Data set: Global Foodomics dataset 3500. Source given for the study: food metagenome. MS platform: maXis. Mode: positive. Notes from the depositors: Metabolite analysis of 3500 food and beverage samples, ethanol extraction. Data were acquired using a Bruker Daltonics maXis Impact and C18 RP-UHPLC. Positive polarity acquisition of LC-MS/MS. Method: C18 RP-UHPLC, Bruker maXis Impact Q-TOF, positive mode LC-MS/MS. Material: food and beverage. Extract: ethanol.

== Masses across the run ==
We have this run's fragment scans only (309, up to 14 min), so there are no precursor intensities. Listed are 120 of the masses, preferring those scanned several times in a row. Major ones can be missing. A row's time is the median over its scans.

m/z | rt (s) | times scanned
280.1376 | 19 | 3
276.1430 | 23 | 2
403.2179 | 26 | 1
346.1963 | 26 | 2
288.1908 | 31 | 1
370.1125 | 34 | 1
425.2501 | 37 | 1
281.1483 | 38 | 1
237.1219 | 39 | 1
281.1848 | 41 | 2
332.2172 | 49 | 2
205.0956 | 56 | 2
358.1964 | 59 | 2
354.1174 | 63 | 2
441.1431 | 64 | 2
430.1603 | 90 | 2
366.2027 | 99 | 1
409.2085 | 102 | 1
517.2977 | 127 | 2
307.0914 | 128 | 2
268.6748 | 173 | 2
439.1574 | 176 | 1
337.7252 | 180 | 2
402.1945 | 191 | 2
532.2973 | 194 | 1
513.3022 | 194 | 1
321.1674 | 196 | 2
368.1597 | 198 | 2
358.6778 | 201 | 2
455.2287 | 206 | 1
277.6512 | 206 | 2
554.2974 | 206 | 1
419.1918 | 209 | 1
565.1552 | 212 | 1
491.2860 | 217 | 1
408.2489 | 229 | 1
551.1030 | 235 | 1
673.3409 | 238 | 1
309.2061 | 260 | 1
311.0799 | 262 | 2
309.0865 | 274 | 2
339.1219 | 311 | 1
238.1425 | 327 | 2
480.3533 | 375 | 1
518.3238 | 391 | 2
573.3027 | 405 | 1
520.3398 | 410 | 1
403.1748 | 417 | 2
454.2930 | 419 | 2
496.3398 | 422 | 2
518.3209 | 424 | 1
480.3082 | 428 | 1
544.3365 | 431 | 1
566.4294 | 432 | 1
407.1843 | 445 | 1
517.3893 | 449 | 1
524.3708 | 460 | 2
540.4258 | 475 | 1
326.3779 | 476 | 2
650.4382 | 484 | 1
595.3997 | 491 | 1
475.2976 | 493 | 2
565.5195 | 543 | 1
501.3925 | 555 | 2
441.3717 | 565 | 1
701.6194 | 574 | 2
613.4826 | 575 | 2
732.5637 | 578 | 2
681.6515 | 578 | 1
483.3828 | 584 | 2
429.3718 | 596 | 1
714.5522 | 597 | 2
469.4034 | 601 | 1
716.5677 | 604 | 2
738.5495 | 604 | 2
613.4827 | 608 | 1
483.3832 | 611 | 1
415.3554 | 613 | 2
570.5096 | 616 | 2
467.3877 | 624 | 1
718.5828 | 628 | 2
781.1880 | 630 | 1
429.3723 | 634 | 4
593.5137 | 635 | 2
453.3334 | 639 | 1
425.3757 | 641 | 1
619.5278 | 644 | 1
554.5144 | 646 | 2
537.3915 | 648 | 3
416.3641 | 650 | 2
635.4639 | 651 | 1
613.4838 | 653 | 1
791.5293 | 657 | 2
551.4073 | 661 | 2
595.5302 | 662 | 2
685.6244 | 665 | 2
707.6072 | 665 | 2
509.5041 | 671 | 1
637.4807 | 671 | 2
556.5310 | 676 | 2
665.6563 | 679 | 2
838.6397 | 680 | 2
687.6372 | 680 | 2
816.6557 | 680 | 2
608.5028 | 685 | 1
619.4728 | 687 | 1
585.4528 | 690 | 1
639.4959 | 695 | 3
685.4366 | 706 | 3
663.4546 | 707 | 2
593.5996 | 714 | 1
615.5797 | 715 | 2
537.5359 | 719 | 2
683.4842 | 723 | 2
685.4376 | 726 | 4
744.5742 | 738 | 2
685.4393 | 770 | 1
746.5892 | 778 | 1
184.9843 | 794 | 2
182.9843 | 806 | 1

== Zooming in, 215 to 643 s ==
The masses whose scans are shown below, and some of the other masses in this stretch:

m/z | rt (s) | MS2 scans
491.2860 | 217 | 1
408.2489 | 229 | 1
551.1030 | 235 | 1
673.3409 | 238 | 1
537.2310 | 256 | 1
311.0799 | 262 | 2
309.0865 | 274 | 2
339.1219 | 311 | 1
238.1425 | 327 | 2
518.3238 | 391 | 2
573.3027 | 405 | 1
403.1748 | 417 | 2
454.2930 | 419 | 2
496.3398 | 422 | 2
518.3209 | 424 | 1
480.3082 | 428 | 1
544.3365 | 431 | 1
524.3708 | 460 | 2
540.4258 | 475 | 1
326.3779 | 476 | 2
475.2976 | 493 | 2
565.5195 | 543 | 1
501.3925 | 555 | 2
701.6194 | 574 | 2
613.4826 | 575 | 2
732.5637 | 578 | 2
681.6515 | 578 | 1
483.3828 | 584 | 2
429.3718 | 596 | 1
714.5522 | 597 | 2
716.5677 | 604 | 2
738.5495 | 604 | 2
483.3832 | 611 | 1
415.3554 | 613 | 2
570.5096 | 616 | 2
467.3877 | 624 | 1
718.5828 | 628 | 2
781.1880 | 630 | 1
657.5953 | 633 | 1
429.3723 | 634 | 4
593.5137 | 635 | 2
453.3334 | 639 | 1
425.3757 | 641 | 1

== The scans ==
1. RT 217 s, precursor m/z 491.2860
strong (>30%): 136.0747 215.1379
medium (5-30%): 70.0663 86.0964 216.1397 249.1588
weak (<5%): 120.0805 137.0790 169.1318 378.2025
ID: Best ion formula, uncertain: C25H39N4O6+.
Fragment ions: 249.1588 = C14H21N2O2+ | 215.1379 = C10H19N2O3+ | 136.0747 = C8H10NO+ | 86.0964 = C5H12N+
Candidates for C25H38N4O6 [M+H]+, with the chance of each: CCC(C)C(NC(=O)C(N)Cc1ccc(O)cc1)C(=O)N1CCCC1C(=O)NC(C(=O)O)C(C)C (in silico): 0.07 | CCC(C)C(N)C(=O)NC(Cc1ccc(O)cc1)C(=O)N1CCCC1C(=O)NC(C(=O)O)C(C)C (in silico): 0.04 | CC(C)CC(N)C(=O)NC(Cc1ccc(O)cc1)C(=O)N1CCCC1C(=O)NC(C(=O)O)C(C)C (in silico): 0.03 | not listed: 0.86

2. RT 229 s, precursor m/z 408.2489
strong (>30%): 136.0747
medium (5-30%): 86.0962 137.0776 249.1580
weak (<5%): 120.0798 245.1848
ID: [M+H]+ of C21H33N3O5; a weak lead is Tyr-Leu-Ile, CCC(C)C(NC(=O)C(CC(C)C)NC(=O)C(N)Cc1ccc(O)cc1)C(=O)O or something close to it.
Fragment ions: 249.1580 = C14H21N2O2+ | 136.0747 = C8H10NO+ | 120.0798 = C8H10N+ | 86.0962 = C5H12N+
Candidates for C21H33N3O5 [M+H]+, with the chance of each: Tyr-Leu-Leu, CC(C)CC(NC(=O)C(CC(C)C)NC(=O)C(N)Cc1ccc(O)cc1)C(=O)O: 0.04 | Tyr-Leu-Ile, CCC(C)C(NC(=O)C(CC(C)C)NC(=O)C(N)Cc1ccc(O)cc1)C(=O)O: 0.04 | Neurotensin 11-13, CCC(C)C(NC(=O)C(N)Cc1ccc(O)cc1)C(=O)NC(CC(C)C)C(=O)O: 0.03 | Leu-Tyr-Ile, CCC(C)C(NC(=O)C(Cc1ccc(O)cc1)NC(=O)C(N)CC(C)C)C(=O)O: 0.03 | not listed: 0.86

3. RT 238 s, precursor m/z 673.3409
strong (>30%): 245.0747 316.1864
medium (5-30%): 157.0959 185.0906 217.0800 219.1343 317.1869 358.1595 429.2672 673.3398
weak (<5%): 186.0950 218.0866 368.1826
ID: Composition C28H58KO15+; not identified further. This ion alone may not settle the call.

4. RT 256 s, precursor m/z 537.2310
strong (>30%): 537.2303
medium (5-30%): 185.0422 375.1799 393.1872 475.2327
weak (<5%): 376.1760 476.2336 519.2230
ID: Best ion formula, uncertain: C25H38NaO11+. A better scan would help confirm this.

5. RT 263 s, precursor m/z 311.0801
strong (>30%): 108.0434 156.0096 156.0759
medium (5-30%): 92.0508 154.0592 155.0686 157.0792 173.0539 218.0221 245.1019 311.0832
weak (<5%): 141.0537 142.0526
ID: Likely Sulfadimethoxine, COc1cc(NS(=O)(=O)c2ccc(N)cc2)nc(OC)n1 (C12H14N4O4S, [M+H]+). Class: Benzene and substituted derivatives.
Fragment ions: 245.1019 = C12H13N4O2+ (loss of H2O2S) | 218.0221 = C6H8N3O4S+ (loss of C6H7N) | 173.0539 = C6H9N2O4+ | 156.0759 = C6H10N3O2+ | 156.0096 = C6H6NO2S+ | 155.0686 = C8H11O3+ | 154.0592 = C6H8N3O2+ | 141.0537 = C7H9O3+ | 108.0434 = C6H6NO+
Candidates for C12H14N4O4S [M+H]+, with the chance of each: Sulfadimethoxine, COc1cc(NS(=O)(=O)c2ccc(N)cc2)nc(OC)n1: 0.78 | sulphamoprine, COc1cc(OC)nc(NS(=O)(=O)c2ccc(N)cc2)n1: 0.09 | Sulfadoxine, COc1ncnc(NS(=O)(=O)c2ccc(N)cc2)c1OC: 0.05 | not listed: 0.08

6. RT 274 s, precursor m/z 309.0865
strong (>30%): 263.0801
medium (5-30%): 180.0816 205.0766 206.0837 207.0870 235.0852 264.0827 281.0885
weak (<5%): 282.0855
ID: Likely Flazin, O=C(O)c1cc2c([nH]c3ccccc32)c(-c2ccc(CO)o2)n1 (C17H12N2O4, [M+H]+).
Fragment ions: 281.0885 = C16H13N2O3+ (loss of CO) | 263.0801 = C16H11N2O2+ (loss of CH2O2) | 235.0852 = C15H11N2O+ (loss of C2H2O3) | 206.0837 = C14H10N2+•
Candidates for C17H12N2O4 [M+H]+, with the chance of each: Flazin, O=C(O)c1cc2c([nH]c3ccccc32)c(-c2ccc(CO)o2)n1: 0.81 | not listed: 0.19

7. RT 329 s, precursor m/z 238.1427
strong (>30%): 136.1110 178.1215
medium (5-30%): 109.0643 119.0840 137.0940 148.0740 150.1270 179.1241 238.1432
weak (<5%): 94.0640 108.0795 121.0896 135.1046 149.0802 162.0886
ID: Likely formula C13H19NO3 ([M+H]+, ion C13H20NO3+).
Fragment ions: 238.1432 = C13H20NO3+ precursor | 178.1215 = C11H16NO+ (loss of C2H4O2) | 150.1270 = C10H16N+ (loss of C3H4O3) | 148.0740 = C9H10NO+ (loss of C4H10O2) | 137.0940 = C9H13O+ | 136.1110 = C9H14N+ | 119.0840 = C9H11+ | 109.0643 = C7H9O+

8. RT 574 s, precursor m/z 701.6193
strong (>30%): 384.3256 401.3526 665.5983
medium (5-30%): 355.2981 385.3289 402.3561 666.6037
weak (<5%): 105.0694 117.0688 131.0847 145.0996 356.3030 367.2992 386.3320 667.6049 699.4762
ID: Best ion formula, uncertain: C44H81N2O4+. Class: Fatty Acyls.
Fragment ions: 666.6037 = C44H78N2O2+• | 665.5983 = C44H77N2O2+ (loss of 2 H2O) | 401.3526 = C26H45N2O+ | 384.3256 = C26H42NO+ | 355.2981 = C25H39O+
Candidates for C44H80N2O4 [M+H]+, with the chance of each: CCCCCCC(O)CCCCCCCCCCC(=O)NCc1cccc(CNC(=O)CCCCCCCCCCC(O)CCCCCC)c1: 0.28 | CCCCCCC(O)CCCCCCCCCCC(=O)NCc1ccc(CNC(=O)CCCCCCCCCCC(O)CCCCCC)cc1: 0.17 | CCCCCCCC(O)CCCCCCCCCC(=O)NCc1cccc(CNC(=O)CCCCCCCCCC(O)CCCCCCC)c1: 0.03 | not listed: 0.52

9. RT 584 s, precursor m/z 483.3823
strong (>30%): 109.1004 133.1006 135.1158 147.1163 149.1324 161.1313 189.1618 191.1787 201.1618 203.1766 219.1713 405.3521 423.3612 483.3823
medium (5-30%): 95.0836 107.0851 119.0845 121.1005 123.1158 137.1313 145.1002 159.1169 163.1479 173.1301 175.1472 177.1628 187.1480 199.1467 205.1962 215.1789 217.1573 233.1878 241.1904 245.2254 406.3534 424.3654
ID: Best ion formula, uncertain: C32H51O3+. A better scan would help confirm this.
Fragment ions: 483.3823 = C32H51O3+ precursor | 423.3612 = C30H47O+ (loss of C2H4O2) | 405.3521 = C30H45+ (loss of C2H6O3) | 245.2254 = C18H29+ | 233.1878 = C16H25O+ | 219.1713 = C15H23O+ | 217.1573 = C15H21O+ | 215.1789 = C16H23+ | 203.1766 = C15H23+ | 201.1618 = C15H21+ | 199.1467 = C15H19+ | 191.1787 = C14H23+ | 189.1618 = C14H21+ | 187.1480 = C14H19+ | 177.1628 = C13H21+ | 175.1472 = C13H19+ | 173.1301 = C13H17+ | 163.1479 = C12H19+ | 161.1313 = C12H17+ | 159.1169 = C12H15+ | 149.1324 = C11H17+ | 147.1163 = C11H15+ | 145.1002 = C11H13+ | 137.1313 = C10H17+ | 135.1158 = C10H15+ | 133.1006 = C10H13+ | 123.1158 = C9H15+ | 121.1005 = C9H13+ | 119.0845 = C9H11+ | 109.1004 = C8H13+ | 107.0851 = C8H11+

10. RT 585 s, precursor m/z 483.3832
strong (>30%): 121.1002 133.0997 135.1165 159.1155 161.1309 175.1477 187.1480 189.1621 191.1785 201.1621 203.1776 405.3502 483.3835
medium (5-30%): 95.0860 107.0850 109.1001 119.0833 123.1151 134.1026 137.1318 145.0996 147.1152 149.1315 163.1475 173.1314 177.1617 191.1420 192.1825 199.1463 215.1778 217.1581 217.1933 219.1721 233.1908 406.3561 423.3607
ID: Likely formula C32H50O3 ([M+H]+, ion C32H51O3+). A better scan would help confirm this.
Fragment ions: 483.3835 = C32H51O3+ precursor | 423.3607 = C30H47O+ (loss of C2H4O2) | 405.3502 = C30H45+ (loss of C2H6O3) | 219.1721 = C15H23O+ | 217.1933 = C16H25+ | 217.1581 = C15H21O+ | 215.1778 = C16H23+ | 203.1776 = C15H23+ | 201.1621 = C15H21+ | 199.1463 = C15H19+ | 191.1785 = C14H23+ | 191.1420 = C13H19O+ | 189.1621 = C14H21+ | 187.1480 = C14H19+ | 177.1617 = C13H21+ | 175.1477 = C13H19+ | 173.1314 = C13H17+ | 163.1475 = C12H19+ | 161.1309 = C12H17+ | 159.1155 = C12H15+ | 149.1315 = C11H17+ | 147.1152 = C11H15+ | 145.0996 = C11H13+ | 137.1318 = C10H17+ | 135.1165 = C10H15+ | 133.0997 = C10H13+ | 123.1151 = C9H15+ | 121.1002 = C9H13+ | 109.1001 = C8H13+ | 107.0850 = C8H11+ | 95.0860 = C7H11+

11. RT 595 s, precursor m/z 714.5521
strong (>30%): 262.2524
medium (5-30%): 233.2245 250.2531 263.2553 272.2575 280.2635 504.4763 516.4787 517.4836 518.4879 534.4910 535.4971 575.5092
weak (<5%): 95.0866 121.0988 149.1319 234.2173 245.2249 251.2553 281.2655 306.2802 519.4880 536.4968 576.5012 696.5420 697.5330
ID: A weak lead: HexCer 34:2;O3, C40H75NO9, [M+H]+.
Fragment ions: 518.4879 = C34H64NO2+ | 504.4763 = C33H62NO2+ | 280.2635 = C18H34NO+ | 272.2575 = C16H34NO2+ | 262.2524 = C18H32N+ | 250.2531 = C17H32N+ | 245.2249 = C18H29+ | 233.2245 = C17H29+

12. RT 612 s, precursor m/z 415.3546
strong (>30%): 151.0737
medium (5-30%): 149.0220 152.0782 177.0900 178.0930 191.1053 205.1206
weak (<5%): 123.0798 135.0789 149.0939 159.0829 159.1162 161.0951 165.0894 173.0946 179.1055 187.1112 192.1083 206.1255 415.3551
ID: Best ion formula, uncertain: C28H47O2+. Class: Prenol lipids.
Fragment ions: 415.3551 = C28H47O2+ precursor | 205.1206 = C13H17O2+ | 191.1053 = C12H15O2+ | 177.0900 = C11H13O2+ | 151.0737 = C9H11O2+
Candidates for C28H46O2 [M+H]+, with the chance of each: CC(C)=CCCC(C)CCCC(C)CCCC1(C)CCc2cc(O)c(C)c(C)c2O1: 0.28 | CC(C)=CCCC(C)CCCC(C)CCCC1(C)CCc2c(C)c(O)cc(C)c2O1: 0.13 | not listed: 0.59

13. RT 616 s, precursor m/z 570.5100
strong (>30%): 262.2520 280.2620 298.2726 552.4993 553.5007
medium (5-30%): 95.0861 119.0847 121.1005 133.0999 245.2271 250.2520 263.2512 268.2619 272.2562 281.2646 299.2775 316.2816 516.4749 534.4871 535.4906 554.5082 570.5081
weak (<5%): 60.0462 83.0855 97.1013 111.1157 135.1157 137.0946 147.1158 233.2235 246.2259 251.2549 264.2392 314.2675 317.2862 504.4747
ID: Likely formula C34H67NO5 ([M+H]+, ion C34H68NO5+).
Fragment ions: 570.5081 = C34H68NO5+ precursor | 552.4993 = C34H66NO4+ (loss of H2O) | 534.4871 = C34H64NO3+ (loss of 2 H2O) | 516.4749 = C34H62NO2+ (loss of 3 H2O) | 316.2816 = C18H38NO3+ | 298.2726 = C18H36NO2+ | 280.2620 = C18H34NO+ | 272.2562 = C16H34NO2+ | 268.2619 = C17H34NO+ | 262.2520 = C18H32N+ | 250.2520 = C17H32N+ | 147.1158 = C11H15+ | 133.0999 = C10H13+ | 121.1005 = C9H13+ | 119.0847 = C9H11+ | 95.0861 = C7H11+

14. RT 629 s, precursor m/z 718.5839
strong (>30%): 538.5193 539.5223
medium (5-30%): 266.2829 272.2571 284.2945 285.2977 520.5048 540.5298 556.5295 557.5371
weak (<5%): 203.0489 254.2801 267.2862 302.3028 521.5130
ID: Probably HexCer 34:0;O3, C40H79NO9, as [M+H]+.
Fragment ions: 556.5295 = C34H70NO4+ | 540.5298 = C34H70NO3+ | 538.5193 = C34H68NO3+ | 520.5048 = C34H66NO2+ | 284.2945 = C18H38NO+ | 272.2571 = C16H34NO2+ | 266.2829 = C18H36N+

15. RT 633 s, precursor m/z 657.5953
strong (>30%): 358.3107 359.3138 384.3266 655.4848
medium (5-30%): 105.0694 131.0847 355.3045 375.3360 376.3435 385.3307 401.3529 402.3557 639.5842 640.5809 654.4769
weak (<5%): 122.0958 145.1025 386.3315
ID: Best ion formula, uncertain: C42H77N2O3+.
Fragment ions: 401.3529 = C26H45N2O+ | 384.3266 = C26H42NO+ | 375.3360 = C24H43N2O+ | 358.3107 = C24H40NO+ | 131.0847 = C10H11+ | 105.0694 = C8H9+

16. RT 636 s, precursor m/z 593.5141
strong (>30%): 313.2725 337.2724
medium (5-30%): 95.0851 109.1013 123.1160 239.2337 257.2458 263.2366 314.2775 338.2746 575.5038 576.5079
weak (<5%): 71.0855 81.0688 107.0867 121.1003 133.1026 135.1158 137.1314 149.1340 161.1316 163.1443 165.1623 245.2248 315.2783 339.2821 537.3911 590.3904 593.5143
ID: Best ion formula, uncertain: C37H69O5+.
Fragment ions: 593.5143 = C37H69O5+ precursor | 575.5038 = C37H67O4+ (loss of H2O) | 337.2724 = C21H37O3+ | 313.2725 = C19H37O3+ | 263.2366 = C18H31O+ | 257.2458 = C16H33O2+ | 245.2248 = C18H29+ | 239.2337 = C16H31O+ | 123.1160 = C9H15+ | 109.1013 = C8H13+ | 95.0851 = C7H11+ | 81.0688 = C6H9+

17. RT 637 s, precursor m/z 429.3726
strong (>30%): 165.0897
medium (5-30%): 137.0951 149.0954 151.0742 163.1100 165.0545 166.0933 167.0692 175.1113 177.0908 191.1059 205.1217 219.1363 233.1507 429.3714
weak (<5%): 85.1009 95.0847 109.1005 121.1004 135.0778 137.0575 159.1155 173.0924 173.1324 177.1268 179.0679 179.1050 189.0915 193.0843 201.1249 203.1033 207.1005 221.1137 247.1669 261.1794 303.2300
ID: Best ion formula, uncertain: C29H49O2+.
Fragment ions: 429.3714 = C29H49O2+ precursor | 233.1507 = C15H21O2+ | 219.1363 = C14H19O2+ | 205.1217 = C13H17O2+ | 201.1249 = C14H17O+ | 191.1059 = C12H15O2+ | 179.1050 = C11H15O2+ | 177.0908 = C11H13O2+ | 175.1113 = C12H15O+ | 165.0897 = C10H13O2+ | 163.1100 = C11H15O+ | 151.0742 = C9H11O2+ | 149.0954 = C10H13O+ | 137.0951 = C9H13O+

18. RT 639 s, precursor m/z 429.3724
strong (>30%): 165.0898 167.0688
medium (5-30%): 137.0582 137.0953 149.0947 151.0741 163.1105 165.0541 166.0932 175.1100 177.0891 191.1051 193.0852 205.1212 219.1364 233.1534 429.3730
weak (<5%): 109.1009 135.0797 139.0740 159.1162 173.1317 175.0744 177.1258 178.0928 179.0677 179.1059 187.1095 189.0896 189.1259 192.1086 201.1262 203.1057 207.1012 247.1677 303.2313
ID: Best ion formula, uncertain: C29H49O2+.
Fragment ions: 429.3730 = C29H49O2+ precursor | 233.1534 = C15H21O2+ | 219.1364 = C14H19O2+ | 205.1212 = C13H17O2+ | 203.1057 = C13H15O2+ | 191.1051 = C12H15O2+ | 177.0891 = C11H13O2+ | 175.1100 = C12H15O+ | 165.0898 = C10H13O2+ | 163.1105 = C11H15O+ | 151.0741 = C9H11O2+ | 149.0947 = C10H13O+ | 137.0953 = C9H13O+ | 137.0582 = C8H9O2+ | 135.0797 = C9H11O+

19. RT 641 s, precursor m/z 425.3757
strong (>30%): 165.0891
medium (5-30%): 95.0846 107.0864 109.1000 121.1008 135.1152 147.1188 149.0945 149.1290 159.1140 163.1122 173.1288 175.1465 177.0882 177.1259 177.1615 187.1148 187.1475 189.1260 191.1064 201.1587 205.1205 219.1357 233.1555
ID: Small ions: 121.1008 C9H13+, 109.1000 C8H13+, 95.0846 C7H11+. Ranked ion formulas (unconfirmed): C25H49N2O3+ 0.09.

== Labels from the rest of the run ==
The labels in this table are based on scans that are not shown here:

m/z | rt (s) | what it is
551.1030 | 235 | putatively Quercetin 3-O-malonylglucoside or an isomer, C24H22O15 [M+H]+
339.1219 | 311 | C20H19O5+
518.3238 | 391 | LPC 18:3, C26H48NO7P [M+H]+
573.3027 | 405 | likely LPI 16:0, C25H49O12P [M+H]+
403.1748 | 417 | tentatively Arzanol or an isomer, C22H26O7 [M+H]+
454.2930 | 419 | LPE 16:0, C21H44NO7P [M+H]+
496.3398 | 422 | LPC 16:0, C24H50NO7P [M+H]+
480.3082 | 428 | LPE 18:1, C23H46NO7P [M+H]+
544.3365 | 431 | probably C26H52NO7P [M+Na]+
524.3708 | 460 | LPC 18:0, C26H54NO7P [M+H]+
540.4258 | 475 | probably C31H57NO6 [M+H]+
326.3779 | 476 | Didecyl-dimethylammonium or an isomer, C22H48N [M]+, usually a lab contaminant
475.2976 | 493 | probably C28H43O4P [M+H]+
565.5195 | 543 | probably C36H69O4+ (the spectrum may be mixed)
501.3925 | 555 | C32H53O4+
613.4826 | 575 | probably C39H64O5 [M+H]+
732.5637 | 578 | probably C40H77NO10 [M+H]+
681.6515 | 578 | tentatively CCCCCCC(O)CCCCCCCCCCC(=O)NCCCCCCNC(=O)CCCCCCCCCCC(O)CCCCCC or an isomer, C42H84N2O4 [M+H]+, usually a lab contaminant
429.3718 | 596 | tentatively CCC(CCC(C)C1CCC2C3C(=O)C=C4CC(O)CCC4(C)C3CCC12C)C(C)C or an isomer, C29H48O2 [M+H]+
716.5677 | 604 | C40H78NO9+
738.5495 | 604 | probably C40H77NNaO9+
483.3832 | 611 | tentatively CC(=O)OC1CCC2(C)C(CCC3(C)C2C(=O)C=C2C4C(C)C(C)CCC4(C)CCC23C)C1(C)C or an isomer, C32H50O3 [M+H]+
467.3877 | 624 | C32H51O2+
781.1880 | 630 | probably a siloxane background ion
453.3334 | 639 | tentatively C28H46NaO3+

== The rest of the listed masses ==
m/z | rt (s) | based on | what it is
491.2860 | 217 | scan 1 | tentatively C25H39N4O6+
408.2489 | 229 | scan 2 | tentatively Tyr-Leu-Ile or an isomer, C21H33N3O5 [M+H]+
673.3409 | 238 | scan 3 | probably C28H58KO15+
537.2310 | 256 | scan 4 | tentatively C25H38NaO11+
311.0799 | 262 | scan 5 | likely Sulfadimethoxine, C12H14N4O4S [M+H]+, often an added standard
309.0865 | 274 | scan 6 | likely Flazin, C17H12N2O4 [M+H]+
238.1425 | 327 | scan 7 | probably C13H19NO3 [M+H]+
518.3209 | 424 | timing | probably [M+Na]+ of the molecule that gives 496.3398 (LPC 16:0)
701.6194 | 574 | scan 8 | tentatively C44H81N2O4+
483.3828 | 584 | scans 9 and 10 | probably C32H50O3 [M+H]+
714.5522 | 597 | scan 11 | tentatively HexCer 34:2;O3, C40H75NO9 [M+H]+
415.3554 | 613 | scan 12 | tentatively C28H47O2+
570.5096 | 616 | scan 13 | probably C34H67NO5 [M+H]+
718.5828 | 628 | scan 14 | likely HexCer 34:0;O3, C40H79NO9 [M+H]+
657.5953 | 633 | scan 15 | tentatively C42H77N2O3+
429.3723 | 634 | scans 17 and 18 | tentatively C29H49O2+
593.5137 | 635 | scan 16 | tentatively C37H69O5+
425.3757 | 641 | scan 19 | unknown

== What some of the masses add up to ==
- At 422 s, 2 masses probably come from one molecule, LPC 16:0 (C24H50NO7P): 496.3398 [M+H]+ and 518.3209 [M+Na]+.